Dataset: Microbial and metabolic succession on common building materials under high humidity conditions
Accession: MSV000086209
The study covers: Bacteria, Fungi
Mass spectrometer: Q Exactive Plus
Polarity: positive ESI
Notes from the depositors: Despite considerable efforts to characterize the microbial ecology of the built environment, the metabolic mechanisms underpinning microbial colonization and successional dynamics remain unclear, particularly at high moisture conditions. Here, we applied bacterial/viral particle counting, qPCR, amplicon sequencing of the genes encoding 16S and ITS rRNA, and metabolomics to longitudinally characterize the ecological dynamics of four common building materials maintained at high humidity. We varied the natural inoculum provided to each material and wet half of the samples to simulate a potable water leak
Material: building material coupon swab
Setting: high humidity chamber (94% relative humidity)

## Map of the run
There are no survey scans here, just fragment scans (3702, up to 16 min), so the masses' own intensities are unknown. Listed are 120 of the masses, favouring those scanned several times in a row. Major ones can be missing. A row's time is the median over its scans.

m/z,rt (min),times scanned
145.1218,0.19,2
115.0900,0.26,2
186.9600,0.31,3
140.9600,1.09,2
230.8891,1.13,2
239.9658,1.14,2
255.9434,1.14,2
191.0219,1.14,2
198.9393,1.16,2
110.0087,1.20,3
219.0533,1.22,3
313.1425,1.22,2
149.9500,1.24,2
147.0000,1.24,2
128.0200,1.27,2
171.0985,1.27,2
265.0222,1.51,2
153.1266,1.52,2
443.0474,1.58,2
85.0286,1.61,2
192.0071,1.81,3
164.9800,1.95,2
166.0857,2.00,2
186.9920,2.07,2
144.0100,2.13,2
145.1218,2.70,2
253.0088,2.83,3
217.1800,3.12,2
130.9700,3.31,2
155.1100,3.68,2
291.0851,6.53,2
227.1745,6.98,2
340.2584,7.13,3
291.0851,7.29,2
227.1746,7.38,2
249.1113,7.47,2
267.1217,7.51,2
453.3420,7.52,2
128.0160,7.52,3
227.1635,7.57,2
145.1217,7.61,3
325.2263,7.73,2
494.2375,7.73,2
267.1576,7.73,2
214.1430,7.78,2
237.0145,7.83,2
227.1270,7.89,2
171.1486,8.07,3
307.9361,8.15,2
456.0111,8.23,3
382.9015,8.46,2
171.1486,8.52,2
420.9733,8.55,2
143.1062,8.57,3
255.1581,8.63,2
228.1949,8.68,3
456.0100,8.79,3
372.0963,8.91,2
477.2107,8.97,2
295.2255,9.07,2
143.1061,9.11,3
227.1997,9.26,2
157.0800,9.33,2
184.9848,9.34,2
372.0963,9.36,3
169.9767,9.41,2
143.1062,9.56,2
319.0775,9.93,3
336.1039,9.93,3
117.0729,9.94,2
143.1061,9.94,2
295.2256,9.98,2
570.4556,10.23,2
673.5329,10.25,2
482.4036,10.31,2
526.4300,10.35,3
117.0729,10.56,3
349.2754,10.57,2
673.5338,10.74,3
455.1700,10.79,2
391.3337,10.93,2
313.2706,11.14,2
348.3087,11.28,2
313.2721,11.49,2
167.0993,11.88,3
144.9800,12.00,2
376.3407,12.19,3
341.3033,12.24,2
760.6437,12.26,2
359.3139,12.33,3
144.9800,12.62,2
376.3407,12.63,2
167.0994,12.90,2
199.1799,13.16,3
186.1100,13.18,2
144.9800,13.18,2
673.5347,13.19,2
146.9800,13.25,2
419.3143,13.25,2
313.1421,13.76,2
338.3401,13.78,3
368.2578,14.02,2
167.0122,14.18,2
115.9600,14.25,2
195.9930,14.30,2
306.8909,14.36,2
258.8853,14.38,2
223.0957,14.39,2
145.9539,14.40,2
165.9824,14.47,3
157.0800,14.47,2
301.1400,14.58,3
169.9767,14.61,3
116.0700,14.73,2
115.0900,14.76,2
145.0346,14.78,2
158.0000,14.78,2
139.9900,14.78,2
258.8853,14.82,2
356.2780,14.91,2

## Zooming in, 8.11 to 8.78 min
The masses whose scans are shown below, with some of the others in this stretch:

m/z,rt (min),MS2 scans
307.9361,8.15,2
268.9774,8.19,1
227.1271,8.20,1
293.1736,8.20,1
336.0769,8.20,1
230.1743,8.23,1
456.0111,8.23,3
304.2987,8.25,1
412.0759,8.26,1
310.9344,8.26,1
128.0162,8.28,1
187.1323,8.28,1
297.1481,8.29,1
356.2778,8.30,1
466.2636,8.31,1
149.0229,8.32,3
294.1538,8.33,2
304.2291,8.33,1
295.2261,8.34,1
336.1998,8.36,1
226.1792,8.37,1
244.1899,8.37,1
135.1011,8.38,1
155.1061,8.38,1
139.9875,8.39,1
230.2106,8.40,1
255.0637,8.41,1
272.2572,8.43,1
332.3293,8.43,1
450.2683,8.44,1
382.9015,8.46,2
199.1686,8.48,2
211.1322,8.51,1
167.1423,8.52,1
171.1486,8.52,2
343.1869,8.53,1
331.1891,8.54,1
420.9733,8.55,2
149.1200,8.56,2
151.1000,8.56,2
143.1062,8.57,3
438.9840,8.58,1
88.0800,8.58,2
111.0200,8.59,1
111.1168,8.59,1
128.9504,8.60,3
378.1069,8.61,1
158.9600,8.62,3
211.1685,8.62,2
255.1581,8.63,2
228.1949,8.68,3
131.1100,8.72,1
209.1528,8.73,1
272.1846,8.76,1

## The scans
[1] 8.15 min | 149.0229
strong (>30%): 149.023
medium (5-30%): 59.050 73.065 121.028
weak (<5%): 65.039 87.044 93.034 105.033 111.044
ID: Mass differences fit CO to 121.028. The ion is C8H5O3+.

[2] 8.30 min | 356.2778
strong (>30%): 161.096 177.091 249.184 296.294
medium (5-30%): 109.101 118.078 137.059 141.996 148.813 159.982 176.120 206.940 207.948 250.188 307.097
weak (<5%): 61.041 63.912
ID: Assigned ions: 177.091 C11H13O2+, 161.096 C11H13O+. Tentative composition C20H38NO4+.

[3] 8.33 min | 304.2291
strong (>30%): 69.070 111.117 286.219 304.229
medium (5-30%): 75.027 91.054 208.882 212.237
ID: Mass differences fit H2O to 286.219. Candidate ion formulas, none certain: C16H34NO2S+ 0.58. Top candidate: [M+H]+ of C16H33NO2S. If C16H34NO2S+: fragment formulas: 286.219 C16H32NOS+, 111.117 C8H15+, 69.070 C5H9+. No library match.

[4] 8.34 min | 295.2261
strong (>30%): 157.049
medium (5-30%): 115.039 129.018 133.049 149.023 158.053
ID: The ion is C18H31O3+. A better scan would help confirm this. Some main peaks are unassigned, so the spectrum may be mixed.

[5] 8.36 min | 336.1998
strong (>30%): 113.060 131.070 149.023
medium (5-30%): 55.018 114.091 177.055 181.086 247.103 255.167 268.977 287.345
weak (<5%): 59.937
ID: By mass alone: 113.060 C6H9O2+, 55.018 C3H3O+. Formula: undetermined. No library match.

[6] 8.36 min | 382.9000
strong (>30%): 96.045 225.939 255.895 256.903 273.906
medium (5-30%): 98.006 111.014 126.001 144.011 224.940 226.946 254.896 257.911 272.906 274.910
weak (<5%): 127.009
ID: Reads as inorganic or metal-containing ion.

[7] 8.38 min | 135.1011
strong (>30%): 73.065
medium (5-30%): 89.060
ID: Mass differences fit C2H6O to 89.060. Likely 2-(2-Ethoxyethoxy)ethanol, CCOCCOCCO (C6H14O3, [M+H]+). Class: Organooxygen compounds.
Structure candidates for C6H14O3 [M+H]+, most likely first:
- 2-(2-Ethoxyethoxy)ethanol, CCOCCOCCO: 0.80
- other: 0.20

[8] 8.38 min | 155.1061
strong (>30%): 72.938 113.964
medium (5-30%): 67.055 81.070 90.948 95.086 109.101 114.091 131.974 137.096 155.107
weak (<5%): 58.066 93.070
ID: Mass differences fit CH2O2 to 109.101, C2H4O2 to 95.086. Fragment formulas: 109.101 C8H13+, 95.086 C7H11+. Ion C9H15O2+, likely [M+H]+ of C9H14O2; structure open. Some main peaks are unassigned, so the spectrum may be mixed.

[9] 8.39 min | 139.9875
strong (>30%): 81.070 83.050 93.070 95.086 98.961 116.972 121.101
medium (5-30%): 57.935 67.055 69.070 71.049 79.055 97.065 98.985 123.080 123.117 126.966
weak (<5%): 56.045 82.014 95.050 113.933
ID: Formula: undetermined. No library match.

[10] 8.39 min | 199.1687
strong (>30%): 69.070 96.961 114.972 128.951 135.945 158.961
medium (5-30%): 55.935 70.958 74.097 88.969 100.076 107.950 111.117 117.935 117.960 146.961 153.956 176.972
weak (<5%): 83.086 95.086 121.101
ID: Tentative composition C12H23O2+. Some main peaks are unassigned, so the spectrum may be mixed.

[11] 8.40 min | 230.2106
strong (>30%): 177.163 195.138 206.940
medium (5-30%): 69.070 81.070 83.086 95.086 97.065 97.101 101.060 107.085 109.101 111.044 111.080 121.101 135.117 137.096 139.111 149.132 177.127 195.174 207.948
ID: Ion C13H28NO2+, likely [M+NH4]+ of C13H24O2; structure open.

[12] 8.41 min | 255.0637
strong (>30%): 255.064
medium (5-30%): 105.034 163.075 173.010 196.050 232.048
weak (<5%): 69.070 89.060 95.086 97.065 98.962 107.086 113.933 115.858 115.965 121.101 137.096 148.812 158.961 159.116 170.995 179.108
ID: Tentative composition C13H12NaO4+. This ion alone may not settle the call.

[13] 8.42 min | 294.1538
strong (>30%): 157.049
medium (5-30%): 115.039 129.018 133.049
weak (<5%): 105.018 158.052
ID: Fragment formulas: 157.049 C7H9O4+, 115.039 C5H7O3+. Likely Triethyl citrate, CCOC(=O)CC(O)(CC(=O)OCC)C(=O)OCC (C12H20O7, [M+NH4]+).
Structure candidates for C12H20O7 [M+NH4]+, most likely first:
- Triethyl citrate, CCOC(=O)CC(O)(CC(=O)OCC)C(=O)OCC: 0.86
- other: 0.14

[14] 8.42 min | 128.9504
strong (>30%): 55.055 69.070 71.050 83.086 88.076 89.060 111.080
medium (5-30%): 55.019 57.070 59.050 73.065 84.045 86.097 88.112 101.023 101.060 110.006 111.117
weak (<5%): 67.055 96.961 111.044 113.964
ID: Formula: undetermined. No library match.

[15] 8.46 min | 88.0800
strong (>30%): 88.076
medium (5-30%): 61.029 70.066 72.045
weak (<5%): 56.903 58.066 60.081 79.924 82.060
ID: Formula: undetermined. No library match.

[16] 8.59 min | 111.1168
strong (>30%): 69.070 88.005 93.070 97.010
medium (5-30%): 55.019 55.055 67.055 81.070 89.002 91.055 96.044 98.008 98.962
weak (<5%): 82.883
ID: Mass differences fit C3H6 to 69.070, C4H8 to 55.055. The ion is C8H15+.

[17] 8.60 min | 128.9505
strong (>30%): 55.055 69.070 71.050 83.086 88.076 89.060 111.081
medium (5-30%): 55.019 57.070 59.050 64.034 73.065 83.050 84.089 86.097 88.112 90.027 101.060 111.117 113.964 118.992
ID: Formula: undetermined. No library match.

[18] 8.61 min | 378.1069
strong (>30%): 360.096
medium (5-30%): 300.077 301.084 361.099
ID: Ion C20H16N3O5+, likely [M+H]+ of C20H15N3O5; structure open.

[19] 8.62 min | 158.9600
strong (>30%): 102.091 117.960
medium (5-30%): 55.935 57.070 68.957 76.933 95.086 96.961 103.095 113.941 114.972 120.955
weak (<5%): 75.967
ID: Reads as inorganic or metal-containing ion. A better scan would help confirm this.

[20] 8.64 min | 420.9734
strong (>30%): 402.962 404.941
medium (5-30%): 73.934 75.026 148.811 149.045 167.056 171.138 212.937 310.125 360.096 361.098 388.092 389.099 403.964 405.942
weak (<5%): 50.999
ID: Reads as inorganic or metal-containing ion.

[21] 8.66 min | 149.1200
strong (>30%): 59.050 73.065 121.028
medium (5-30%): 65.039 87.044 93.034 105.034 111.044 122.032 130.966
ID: Formula: undetermined. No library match.

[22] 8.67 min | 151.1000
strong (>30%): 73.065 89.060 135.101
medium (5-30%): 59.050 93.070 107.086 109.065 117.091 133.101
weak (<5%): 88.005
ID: By mass alone: 107.086 C8H11+, 93.070 C7H9+. Formula: undetermined. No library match.

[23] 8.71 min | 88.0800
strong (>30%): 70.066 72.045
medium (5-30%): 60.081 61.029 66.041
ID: Formula: undetermined. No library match.

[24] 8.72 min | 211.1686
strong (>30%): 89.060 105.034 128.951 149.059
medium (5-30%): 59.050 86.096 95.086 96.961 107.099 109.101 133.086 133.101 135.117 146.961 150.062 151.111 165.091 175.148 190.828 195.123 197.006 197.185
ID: Mass differences fit 2 H2O to 175.148. Ion C13H23O2+, likely [M+H]+ of C13H22O2; structure open. Some main peaks are unassigned, so the spectrum may be mixed.

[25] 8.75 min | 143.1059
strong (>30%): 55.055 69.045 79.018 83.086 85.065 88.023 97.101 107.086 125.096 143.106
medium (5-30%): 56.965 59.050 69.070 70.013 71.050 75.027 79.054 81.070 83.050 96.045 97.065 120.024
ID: Mass differences fit H2O to 125.096, 2 H2O to 107.086, CH2O2 to 97.101, C2H4O2 to 83.086. Ion C8H15O2+, likely [M+H]+ of C8H14O2; structure open.
Structure candidates for C8H14O2 [M+H]+, most likely first:
- CCCC1CCCC(=O)O1: 0.15
- Cyclohexyl acetate, CC(=O)OC1CCCCC1: 0.07
- hex-2-enyl acetate, CCCC=CCOC(C)=O: 0.03
- other: 0.75

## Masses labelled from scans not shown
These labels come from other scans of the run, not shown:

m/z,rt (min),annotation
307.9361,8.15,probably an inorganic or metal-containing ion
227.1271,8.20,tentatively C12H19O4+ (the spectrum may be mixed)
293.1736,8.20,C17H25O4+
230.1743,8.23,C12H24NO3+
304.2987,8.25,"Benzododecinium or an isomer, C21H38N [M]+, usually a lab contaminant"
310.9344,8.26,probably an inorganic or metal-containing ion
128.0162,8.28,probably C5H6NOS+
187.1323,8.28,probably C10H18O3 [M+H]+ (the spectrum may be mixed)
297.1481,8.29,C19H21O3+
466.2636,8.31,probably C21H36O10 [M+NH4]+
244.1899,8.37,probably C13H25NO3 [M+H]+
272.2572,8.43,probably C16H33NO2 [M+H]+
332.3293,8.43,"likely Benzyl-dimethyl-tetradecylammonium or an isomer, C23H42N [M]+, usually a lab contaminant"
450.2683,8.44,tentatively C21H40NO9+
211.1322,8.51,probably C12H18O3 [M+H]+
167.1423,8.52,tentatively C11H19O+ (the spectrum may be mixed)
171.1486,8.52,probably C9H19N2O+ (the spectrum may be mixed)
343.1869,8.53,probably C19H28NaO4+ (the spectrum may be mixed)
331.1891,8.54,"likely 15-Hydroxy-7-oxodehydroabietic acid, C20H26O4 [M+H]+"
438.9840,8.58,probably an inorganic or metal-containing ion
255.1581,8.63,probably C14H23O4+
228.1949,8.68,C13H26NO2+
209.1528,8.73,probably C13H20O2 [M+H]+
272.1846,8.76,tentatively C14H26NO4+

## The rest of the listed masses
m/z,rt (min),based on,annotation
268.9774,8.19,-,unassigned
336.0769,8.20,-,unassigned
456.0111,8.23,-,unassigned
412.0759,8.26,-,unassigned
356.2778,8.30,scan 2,tentatively C20H38NO4+
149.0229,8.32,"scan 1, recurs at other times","probably C8H5O3+ (perhaps background, or a peak's tail)"
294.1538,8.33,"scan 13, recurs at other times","likely Triethyl citrate, C12H20O7 [M+NH4]+, usually a lab contaminant (perhaps background, or a peak's tail)"
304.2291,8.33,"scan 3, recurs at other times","unassigned (perhaps background, or a peak's tail)"
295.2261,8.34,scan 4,probably C18H31O3+ (the spectrum may be mixed)
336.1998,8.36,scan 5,unassigned
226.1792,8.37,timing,probably [M+H-H2O]+ of the molecule that gives 244.1899 (C13H25NO3)
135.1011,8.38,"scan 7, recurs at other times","likely 2-(2-Ethoxyethoxy)ethanol, C6H14O3 [M+H]+, usually a lab contaminant (perhaps background, or a peak's tail)"
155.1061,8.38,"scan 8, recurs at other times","probably C9H14O2 [M+H]+ (the spectrum may be mixed) (perhaps background, or a peak's tail)"
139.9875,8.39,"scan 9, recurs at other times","unassigned (perhaps background, or a peak's tail)"
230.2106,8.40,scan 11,probably C13H24O2 [M+NH4]+
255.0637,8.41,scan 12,tentatively C13H12NaO4+
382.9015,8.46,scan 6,probably an inorganic or metal-containing ion
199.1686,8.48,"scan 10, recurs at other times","tentatively C12H23O2+ (the spectrum may be mixed) (perhaps background, or a peak's tail)"
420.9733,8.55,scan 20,probably an inorganic or metal-containing ion
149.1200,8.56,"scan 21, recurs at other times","unassigned (perhaps background, or a peak's tail)"
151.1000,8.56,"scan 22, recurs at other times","unassigned (perhaps background, or a peak's tail)"
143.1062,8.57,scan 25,probably C8H14O2 [M+H]+
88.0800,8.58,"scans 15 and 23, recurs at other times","unassigned (perhaps background, or a peak's tail)"
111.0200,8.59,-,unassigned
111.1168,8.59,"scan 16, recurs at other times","probably C8H15+ (perhaps background, or a peak's tail)"
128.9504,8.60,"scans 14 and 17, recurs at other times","unassigned (perhaps background, or a peak's tail)"
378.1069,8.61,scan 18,probably C20H15N3O5 [M+H]+
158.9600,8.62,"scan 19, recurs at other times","probably an inorganic or metal-containing ion (perhaps background, or a peak's tail)"
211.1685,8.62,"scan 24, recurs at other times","probably C13H22O2 [M+H]+ (the spectrum may be mixed) (perhaps background, or a peak's tail)"
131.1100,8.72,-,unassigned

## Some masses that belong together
- At 8.37 min, 2 masses probably come from one molecule, C13H25NO3: 244.1899 [M+H]+ and 226.1792 [M+H-H2O]+.